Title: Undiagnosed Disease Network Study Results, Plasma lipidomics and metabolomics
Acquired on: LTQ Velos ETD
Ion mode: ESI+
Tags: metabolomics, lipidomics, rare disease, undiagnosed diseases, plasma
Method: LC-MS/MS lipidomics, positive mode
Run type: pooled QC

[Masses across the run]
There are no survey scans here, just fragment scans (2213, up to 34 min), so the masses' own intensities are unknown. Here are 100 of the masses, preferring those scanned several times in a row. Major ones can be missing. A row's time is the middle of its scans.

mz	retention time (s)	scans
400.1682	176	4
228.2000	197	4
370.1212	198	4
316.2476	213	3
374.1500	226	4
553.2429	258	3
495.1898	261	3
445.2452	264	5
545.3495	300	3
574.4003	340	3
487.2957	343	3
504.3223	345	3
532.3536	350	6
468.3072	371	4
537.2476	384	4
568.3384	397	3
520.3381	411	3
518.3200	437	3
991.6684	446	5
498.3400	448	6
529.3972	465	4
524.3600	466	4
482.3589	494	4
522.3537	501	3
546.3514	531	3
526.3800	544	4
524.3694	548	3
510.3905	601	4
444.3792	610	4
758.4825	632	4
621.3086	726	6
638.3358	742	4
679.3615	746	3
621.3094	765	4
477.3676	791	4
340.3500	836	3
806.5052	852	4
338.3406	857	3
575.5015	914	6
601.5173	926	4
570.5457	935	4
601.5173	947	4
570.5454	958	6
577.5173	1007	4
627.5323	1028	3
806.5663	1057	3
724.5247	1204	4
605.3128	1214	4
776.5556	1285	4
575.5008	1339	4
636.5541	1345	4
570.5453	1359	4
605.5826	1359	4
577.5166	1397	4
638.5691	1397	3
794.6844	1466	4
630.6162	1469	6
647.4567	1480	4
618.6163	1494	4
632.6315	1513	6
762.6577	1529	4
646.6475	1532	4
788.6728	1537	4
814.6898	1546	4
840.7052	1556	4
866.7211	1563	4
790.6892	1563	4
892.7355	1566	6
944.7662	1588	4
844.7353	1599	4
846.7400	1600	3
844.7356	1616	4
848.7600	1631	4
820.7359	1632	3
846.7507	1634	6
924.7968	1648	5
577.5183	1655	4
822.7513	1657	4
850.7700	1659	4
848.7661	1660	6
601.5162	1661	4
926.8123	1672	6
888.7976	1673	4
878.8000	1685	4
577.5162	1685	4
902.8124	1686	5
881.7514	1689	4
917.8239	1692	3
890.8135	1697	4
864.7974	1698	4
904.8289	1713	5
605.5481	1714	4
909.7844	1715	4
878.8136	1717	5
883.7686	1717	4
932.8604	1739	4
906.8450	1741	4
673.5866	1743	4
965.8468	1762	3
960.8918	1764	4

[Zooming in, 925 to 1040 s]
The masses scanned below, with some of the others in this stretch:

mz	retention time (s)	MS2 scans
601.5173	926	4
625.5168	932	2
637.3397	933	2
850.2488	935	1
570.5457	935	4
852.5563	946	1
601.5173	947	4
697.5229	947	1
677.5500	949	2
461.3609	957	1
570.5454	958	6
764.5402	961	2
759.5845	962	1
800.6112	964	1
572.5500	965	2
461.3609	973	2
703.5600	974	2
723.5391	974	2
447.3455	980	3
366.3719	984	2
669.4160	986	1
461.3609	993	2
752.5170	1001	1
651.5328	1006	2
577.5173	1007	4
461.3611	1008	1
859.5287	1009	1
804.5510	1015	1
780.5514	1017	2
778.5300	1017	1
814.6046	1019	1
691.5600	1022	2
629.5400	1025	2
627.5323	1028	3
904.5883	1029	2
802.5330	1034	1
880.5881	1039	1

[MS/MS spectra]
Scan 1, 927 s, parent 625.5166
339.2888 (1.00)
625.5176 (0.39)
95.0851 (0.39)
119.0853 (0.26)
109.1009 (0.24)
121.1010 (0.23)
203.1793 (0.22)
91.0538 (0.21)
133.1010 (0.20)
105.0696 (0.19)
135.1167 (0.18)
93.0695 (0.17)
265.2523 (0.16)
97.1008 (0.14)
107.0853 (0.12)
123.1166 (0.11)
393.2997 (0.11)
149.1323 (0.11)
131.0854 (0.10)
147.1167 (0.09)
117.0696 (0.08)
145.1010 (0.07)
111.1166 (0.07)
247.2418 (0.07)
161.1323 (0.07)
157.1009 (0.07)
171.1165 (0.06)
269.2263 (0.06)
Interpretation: Likely formula C41H70O5 ([M+H-H2O]+, ion C41H69O4+). Confidence 0.98. Likely class: Glycerolipids.
Peak assignments:
  625.5176 = C41H69O4+ precursor
  393.2997 = C24H41O4+
  339.2888 = C21H39O3+
  269.2263 = C20H29+
  265.2523 = C18H33O+
  247.2418 = C18H31+
  203.1793 = C15H23+
  171.1165 = C13H15+
  161.1323 = C12H17+
  157.1009 = C12H13+
  149.1323 = C11H17+
  147.1167 = C11H15+
  145.1010 = C11H13+
  135.1167 = C10H15+
  133.1010 = C10H13+
  131.0854 = C10H11+
  123.1166 = C9H15+
  121.1010 = C9H13+
  119.0853 = C9H11+
  117.0696 = C9H9+
  111.1166 = C8H15+
  109.1009 = C8H13+
  107.0853 = C8H11+
  105.0696 = C8H9+
  97.1008 = C7H13+
  95.0851 = C7H11+
  93.0695 = C7H9+
  91.0538 = C7H7+

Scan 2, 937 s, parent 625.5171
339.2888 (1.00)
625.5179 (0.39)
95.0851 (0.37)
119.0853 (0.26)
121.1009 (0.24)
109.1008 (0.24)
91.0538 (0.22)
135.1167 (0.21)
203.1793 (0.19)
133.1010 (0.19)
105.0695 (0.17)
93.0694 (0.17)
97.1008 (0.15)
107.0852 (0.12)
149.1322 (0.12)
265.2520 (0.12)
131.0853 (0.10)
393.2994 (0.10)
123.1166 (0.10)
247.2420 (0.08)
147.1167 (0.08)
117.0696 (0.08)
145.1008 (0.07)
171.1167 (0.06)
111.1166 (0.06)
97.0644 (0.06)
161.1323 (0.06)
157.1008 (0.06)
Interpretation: Likely formula C41H70O5 ([M+H-H2O]+, ion C41H69O4+). Confidence 0.98. Likely class: Glycerolipids.
Peak assignments:
  625.5179 = C41H69O4+ precursor
  393.2994 = C24H41O4+
  339.2888 = C21H39O3+
  265.2520 = C18H33O+
  247.2420 = C18H31+
  203.1793 = C15H23+
  171.1167 = C13H15+
  161.1323 = C12H17+
  157.1008 = C12H13+
  149.1322 = C11H17+
  147.1167 = C11H15+
  145.1008 = C11H13+
  135.1167 = C10H15+
  133.1010 = C10H13+
  131.0853 = C10H11+
  123.1166 = C9H15+
  121.1009 = C9H13+
  119.0853 = C9H11+
  117.0696 = C9H9+
  111.1166 = C8H15+
  109.1008 = C8H13+
  107.0852 = C8H11+
  105.0695 = C8H9+
  97.1008 = C7H13+
  97.0644 = C6H9O+
  95.0851 = C7H11+
  93.0694 = C7H9+
  91.0538 = C7H7+

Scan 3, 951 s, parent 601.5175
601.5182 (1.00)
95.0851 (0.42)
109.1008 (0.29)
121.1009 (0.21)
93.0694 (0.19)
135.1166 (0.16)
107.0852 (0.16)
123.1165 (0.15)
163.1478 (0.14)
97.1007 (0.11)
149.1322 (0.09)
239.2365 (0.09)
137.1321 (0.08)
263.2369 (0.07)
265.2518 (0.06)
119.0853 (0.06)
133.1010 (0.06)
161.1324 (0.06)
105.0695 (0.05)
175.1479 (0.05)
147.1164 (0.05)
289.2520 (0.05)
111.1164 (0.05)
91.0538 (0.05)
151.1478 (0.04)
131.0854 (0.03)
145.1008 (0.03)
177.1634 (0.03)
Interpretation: Likely formula C39H70O5 ([M+H-H2O]+, ion C39H69O4+). Confidence 0.96. Likely class: Glycerolipids.
Peak assignments:
  601.5182 = C39H69O4+ precursor
  289.2520 = C20H33O+
  265.2518 = C18H33O+
  263.2369 = C18H31O+
  239.2365 = C16H31O+
  177.1634 = C13H21+
  175.1479 = C13H19+
  163.1478 = C12H19+
  161.1324 = C12H17+
  151.1478 = C11H19+
  149.1322 = C11H17+
  147.1164 = C11H15+
  145.1008 = C11H13+
  137.1321 = C10H17+
  135.1166 = C10H15+
  133.1010 = C10H13+
  131.0854 = C10H11+
  123.1165 = C9H15+
  121.1009 = C9H13+
  119.0853 = C9H11+
  111.1164 = C8H15+
  109.1008 = C8H13+
  107.0852 = C8H11+
  105.0695 = C8H9+
  97.1007 = C7H13+
  95.0851 = C7H11+
  93.0694 = C7H9+
  91.0538 = C7H7+

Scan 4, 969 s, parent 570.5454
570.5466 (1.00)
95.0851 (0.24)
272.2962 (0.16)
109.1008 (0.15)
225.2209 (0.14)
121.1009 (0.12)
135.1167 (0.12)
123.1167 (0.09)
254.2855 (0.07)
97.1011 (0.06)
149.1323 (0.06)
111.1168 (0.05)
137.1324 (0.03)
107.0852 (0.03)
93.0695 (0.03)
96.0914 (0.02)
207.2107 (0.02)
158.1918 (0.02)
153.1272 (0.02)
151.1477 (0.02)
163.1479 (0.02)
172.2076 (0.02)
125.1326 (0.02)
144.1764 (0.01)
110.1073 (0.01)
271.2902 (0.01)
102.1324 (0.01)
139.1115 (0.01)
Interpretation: By mass alone: 163.1479 C12H19+, 153.1272 C10H17O+, 151.1477 C11H19+, 149.1323 C11H17+, 137.1324 C10H17+, 135.1167 C10H15+, 125.1326 C9H17+, 123.1167 C9H15+, 121.1009 C9H13+, 111.1168 C8H15+, 109.1008 C8H13+, 107.0852 C8H11+, 97.1011 C7H13+, 95.0851 C7H11+, 93.0695 C7H9+. No formula scored well. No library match.

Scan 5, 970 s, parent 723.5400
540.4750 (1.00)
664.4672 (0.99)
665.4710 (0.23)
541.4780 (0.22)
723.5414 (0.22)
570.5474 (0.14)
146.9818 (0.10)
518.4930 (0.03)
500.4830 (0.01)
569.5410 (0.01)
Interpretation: A weak lead: SM 34:2;O2, C39H77N2O6P, [M+Na]+. Confidence 0.54.
Peak assignments:
  723.5414 = C39H77N2NaO6P+ precursor
  664.4672 = C36H68NNaO6P+
  146.9818 = C2H5NaO4P+

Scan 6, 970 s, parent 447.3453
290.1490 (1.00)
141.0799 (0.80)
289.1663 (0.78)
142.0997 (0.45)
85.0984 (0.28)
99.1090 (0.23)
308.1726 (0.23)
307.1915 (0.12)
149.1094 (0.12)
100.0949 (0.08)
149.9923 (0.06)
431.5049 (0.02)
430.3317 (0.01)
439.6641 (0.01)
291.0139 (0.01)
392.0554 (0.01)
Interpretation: Best ion formula, uncertain: C28H47O4+. Much of the strong signal is not assigned to this ion.

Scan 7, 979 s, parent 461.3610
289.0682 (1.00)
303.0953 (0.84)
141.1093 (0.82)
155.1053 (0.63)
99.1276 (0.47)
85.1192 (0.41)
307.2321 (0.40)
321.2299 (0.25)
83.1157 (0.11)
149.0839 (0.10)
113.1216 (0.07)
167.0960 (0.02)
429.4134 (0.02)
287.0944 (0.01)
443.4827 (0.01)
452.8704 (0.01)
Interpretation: Best ion formula, uncertain: C29H49O4+. This scan alone may not settle the call. Much of the strong signal is not assigned to this ion.

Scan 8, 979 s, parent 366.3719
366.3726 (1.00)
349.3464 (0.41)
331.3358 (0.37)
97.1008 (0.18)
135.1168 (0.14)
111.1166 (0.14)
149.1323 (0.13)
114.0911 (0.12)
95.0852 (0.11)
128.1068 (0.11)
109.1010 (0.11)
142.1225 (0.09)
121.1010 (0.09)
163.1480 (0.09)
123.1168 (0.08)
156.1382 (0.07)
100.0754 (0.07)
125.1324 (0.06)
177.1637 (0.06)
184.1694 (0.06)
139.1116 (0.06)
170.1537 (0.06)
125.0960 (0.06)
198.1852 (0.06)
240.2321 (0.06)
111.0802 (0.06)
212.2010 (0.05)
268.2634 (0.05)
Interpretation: Likely formula C24H47NO ([M+H]+, ion C24H48NO+). Confidence 0.98. Likely class: Fatty Acyls.
Peak assignments:
  366.3726 = C24H48NO+ precursor
  349.3464 = C24H45O+
  331.3358 = C24H43+
  268.2634 = C17H34NO+
  240.2321 = C15H30NO+
  212.2010 = C13H26NO+
  198.1852 = C12H24NO+
  184.1694 = C11H22NO+
  177.1637 = C13H21+
  170.1537 = C10H20NO+
  163.1480 = C12H19+
  156.1382 = C9H18NO+
  149.1323 = C11H17+
  142.1225 = C8H16NO+
  139.1116 = C9H15O+
  135.1168 = C10H15+
  128.1068 = C7H14NO+
  125.1324 = C9H17+
  125.0960 = C8H13O+
  123.1168 = C9H15+
  121.1010 = C9H13+
  114.0911 = C6H12NO+
  111.1166 = C8H15+
  111.0802 = C7H11O+
  109.1010 = C8H13+
  100.0754 = C5H10NO+
  97.1008 = C7H13+
  95.0852 = C7H11+

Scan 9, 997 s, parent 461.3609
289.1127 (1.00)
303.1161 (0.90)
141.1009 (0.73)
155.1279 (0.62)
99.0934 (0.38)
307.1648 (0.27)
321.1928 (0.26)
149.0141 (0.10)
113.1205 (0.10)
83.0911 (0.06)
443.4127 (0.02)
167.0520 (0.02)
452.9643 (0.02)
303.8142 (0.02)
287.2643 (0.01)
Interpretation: The ion is C29H49O4+. This scan alone may not settle the call. Much of the strong signal is not assigned to this ion.

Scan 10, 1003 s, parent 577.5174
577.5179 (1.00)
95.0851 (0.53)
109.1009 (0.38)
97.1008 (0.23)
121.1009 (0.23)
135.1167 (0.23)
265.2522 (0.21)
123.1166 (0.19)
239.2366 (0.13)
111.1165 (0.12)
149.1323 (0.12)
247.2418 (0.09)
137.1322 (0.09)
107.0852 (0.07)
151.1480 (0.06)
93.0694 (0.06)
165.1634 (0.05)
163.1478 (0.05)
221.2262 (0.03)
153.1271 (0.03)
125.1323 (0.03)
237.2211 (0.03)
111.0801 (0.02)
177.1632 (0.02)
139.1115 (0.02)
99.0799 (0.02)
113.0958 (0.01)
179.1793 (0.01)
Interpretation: The ion is C37H69O4+. Confidence 1.00. Likely class: Glycerolipids.
Peak assignments:
  577.5179 = C37H69O4+ precursor
  265.2522 = C18H33O+
  247.2418 = C18H31+
  239.2366 = C16H31O+
  237.2211 = C16H29O+
  221.2262 = C16H29+
  165.1634 = C12H21+
  163.1478 = C12H19+
  153.1271 = C10H17O+
  151.1480 = C11H19+
  149.1323 = C11H17+
  137.1322 = C10H17+
  135.1167 = C10H15+
  125.1323 = C9H17+
  123.1166 = C9H15+
  121.1009 = C9H13+
  111.1165 = C8H15+
  111.0801 = C7H11O+
  109.1009 = C8H13+
  107.0852 = C8H11+
  97.1008 = C7H13+
  95.0851 = C7H11+
  93.0694 = C7H9+

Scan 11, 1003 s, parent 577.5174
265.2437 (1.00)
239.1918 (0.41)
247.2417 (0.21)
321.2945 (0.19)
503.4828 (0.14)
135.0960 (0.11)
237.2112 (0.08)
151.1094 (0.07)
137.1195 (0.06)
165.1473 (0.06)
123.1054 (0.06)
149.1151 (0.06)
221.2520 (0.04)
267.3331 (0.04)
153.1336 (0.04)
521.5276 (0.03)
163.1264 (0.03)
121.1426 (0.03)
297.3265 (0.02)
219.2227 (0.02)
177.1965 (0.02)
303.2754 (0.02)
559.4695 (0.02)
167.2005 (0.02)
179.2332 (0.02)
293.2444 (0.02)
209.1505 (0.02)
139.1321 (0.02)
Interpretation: The ion is C37H69O4+. This scan alone may not settle the call.

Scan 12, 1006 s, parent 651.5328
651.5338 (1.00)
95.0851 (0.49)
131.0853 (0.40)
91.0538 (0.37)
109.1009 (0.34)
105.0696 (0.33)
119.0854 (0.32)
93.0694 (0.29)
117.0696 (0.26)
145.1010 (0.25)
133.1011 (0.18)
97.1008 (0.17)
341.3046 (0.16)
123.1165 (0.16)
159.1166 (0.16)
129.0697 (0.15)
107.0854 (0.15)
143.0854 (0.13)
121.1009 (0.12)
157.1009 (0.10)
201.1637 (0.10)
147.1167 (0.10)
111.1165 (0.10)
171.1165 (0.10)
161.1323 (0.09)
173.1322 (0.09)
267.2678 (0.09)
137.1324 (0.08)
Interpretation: Likely formula C43H72O5 ([M+H-H2O]+, ion C43H71O4+). Confidence 0.95. Likely class: Glycerolipids.
Peak assignments:
  651.5338 = C43H71O4+ precursor
  341.3046 = C21H41O3+
  267.2678 = C18H35O+
  201.1637 = C15H21+
  173.1322 = C13H17+
  171.1165 = C13H15+
  161.1323 = C12H17+
  159.1166 = C12H15+
  157.1009 = C12H13+
  147.1167 = C11H15+
  145.1010 = C11H13+
  143.0854 = C11H11+
  137.1324 = C10H17+
  133.1011 = C10H13+
  131.0853 = C10H11+
  129.0697 = C10H9+
  123.1165 = C9H15+
  121.1009 = C9H13+
  119.0854 = C9H11+
  117.0696 = C9H9+
  111.1165 = C8H15+
  109.1009 = C8H13+
  107.0854 = C8H11+
  105.0696 = C8H9+
  97.1008 = C7H13+
  95.0851 = C7H11+
  93.0694 = C7H9+
  91.0538 = C7H7+

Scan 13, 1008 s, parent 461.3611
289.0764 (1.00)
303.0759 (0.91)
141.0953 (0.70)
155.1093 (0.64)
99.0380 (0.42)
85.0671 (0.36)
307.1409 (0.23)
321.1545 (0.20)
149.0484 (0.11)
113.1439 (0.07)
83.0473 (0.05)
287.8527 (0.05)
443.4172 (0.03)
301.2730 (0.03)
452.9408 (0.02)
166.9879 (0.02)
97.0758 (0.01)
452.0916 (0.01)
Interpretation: The ion is C29H49O4+. This scan alone may not settle the call. Much of the strong signal is not assigned to this ion.

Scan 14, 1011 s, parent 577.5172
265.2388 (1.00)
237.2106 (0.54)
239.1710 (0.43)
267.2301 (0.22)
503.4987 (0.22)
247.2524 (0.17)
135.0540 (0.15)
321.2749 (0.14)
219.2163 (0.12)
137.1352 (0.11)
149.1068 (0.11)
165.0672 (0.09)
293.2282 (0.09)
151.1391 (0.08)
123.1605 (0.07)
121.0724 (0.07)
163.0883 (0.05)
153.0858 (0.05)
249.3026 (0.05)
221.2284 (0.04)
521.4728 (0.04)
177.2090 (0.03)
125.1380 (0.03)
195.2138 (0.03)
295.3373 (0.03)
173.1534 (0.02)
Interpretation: The ion is C37H69O4+. This scan alone may not settle the call.

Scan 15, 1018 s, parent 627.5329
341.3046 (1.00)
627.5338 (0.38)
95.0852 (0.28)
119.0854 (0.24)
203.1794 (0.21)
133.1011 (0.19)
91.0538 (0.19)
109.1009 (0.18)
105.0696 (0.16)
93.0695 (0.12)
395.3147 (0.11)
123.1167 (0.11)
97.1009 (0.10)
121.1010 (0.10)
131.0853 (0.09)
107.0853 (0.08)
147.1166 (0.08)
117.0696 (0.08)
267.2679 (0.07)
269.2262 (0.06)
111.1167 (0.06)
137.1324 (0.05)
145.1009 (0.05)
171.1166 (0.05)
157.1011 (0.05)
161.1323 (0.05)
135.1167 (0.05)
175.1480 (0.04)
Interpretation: Best ion formula, uncertain: C41H71O4+.
Peak assignments:
  627.5338 = C41H71O4+ precursor
  395.3147 = C24H43O4+
  341.3046 = C21H41O3+
  269.2262 = C20H29+
  267.2679 = C18H35O+
  203.1794 = C15H23+
  171.1166 = C13H15+
  161.1323 = C12H17+
  157.1011 = C12H13+
  147.1166 = C11H15+
  145.1009 = C11H13+
  137.1324 = C10H17+
  135.1167 = C10H15+
  133.1011 = C10H13+
  131.0853 = C10H11+
  123.1167 = C9H15+
  121.1010 = C9H13+
  119.0854 = C9H11+
  117.0696 = C9H9+
  111.1167 = C8H15+
  109.1009 = C8H13+
  107.0853 = C8H11+
  105.0696 = C8H9+
  97.1009 = C7H13+
  95.0852 = C7H11+
  93.0695 = C7H9+
  91.0538 = C7H7+

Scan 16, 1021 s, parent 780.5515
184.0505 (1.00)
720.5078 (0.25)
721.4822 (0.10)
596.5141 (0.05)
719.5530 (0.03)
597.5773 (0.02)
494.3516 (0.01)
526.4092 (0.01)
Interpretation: Best ion formula, uncertain: C44H79NO8P+. Confidence 0.87. Likely class: Glycerophospholipids.
Peak assignments:
  720.5078 = C42H73O7P+•
  596.5141 = C36H71NO3P+
  184.0505 = C12H8O2+•

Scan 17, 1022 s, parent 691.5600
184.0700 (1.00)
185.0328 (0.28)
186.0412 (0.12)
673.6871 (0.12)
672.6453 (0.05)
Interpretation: Reads as inorganic or metal-containing ion. This scan alone may not settle the call. Confidence 0.78.

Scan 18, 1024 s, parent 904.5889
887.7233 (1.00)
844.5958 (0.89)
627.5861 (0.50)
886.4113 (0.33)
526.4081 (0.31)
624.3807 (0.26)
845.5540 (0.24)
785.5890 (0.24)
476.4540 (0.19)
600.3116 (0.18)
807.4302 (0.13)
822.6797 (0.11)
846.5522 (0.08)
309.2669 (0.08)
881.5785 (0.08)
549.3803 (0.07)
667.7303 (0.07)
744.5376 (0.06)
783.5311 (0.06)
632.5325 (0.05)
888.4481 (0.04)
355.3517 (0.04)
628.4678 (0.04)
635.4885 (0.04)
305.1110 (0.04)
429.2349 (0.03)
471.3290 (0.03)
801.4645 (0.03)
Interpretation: Best ion formula, uncertain: C47H87NO13P+. This scan alone may not settle the call.

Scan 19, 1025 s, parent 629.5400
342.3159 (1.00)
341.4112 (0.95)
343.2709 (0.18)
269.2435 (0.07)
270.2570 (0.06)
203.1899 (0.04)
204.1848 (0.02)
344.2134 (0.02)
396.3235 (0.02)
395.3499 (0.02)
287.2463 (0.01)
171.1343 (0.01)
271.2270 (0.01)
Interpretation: Best ion formula, uncertain: C41H71O4+. What was isolated is the M+2 isotope of that ion.

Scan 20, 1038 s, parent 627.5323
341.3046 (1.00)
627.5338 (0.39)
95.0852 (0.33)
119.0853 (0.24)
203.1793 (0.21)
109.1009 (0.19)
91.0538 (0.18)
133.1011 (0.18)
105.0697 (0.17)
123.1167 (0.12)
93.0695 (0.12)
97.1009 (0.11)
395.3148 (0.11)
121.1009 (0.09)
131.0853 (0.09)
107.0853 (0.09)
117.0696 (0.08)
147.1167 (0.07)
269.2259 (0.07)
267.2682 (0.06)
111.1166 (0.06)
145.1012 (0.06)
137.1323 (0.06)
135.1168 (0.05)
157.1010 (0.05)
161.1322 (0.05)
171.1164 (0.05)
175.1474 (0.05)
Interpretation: Best ion formula, uncertain: C41H71O4+.
Peak assignments:
  627.5338 = C41H71O4+ precursor
  395.3148 = C24H43O4+
  341.3046 = C21H41O3+
  269.2259 = C20H29+
  267.2682 = C18H35O+
  203.1793 = C15H23+
  175.1474 = C13H19+
  171.1164 = C13H15+
  161.1322 = C12H17+
  157.1010 = C12H13+
  147.1167 = C11H15+
  145.1012 = C11H13+
  137.1323 = C10H17+
  135.1168 = C10H15+
  133.1011 = C10H13+
  131.0853 = C10H11+
  123.1167 = C9H15+
  121.1009 = C9H13+
  119.0853 = C9H11+
  117.0696 = C9H9+
  111.1166 = C8H15+
  109.1009 = C8H13+
  107.0853 = C8H11+
  105.0697 = C8H9+
  97.1009 = C7H13+
  95.0852 = C7H11+
  93.0695 = C7H9+
  91.0538 = C7H7+

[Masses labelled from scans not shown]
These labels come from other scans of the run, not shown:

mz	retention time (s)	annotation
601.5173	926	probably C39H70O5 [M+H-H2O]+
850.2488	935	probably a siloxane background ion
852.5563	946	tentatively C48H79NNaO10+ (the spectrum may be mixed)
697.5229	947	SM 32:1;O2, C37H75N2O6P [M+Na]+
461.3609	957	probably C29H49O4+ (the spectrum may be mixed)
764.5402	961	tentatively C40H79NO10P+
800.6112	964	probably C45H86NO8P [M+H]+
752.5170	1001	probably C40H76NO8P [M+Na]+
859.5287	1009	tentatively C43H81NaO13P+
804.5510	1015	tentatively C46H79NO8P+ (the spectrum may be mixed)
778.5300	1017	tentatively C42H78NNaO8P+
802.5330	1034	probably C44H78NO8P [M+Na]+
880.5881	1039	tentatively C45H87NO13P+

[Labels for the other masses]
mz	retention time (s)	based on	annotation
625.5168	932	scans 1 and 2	probably C41H70O5 [M+H-H2O]+
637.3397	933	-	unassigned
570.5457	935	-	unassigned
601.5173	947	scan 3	probably C39H70O5 [M+H-H2O]+
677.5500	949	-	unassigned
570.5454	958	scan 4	unassigned
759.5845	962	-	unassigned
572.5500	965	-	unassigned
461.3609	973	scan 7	tentatively C29H49O4+ (the spectrum may be mixed)
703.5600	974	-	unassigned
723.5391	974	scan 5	tentatively SM 34:2;O2, C39H77N2O6P [M+Na]+
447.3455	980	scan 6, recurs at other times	tentatively C28H47O4+ (the spectrum may be mixed) (perhaps background, or a peak's tail)
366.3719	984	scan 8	probably C24H47NO [M+H]+
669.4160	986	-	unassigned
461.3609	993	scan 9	probably C29H49O4+ (the spectrum may be mixed)
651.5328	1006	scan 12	probably C43H72O5 [M+H-H2O]+
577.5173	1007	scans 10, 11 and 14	C37H69O4+
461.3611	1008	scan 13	probably C29H49O4+ (the spectrum may be mixed)
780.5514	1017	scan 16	tentatively C44H79NO8P+
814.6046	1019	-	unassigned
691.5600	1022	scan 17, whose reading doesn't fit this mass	unassigned
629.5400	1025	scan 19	perhaps an isotope peak of C41H71O4+
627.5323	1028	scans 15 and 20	tentatively C41H71O4+
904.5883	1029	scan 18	tentatively C47H87NO13P+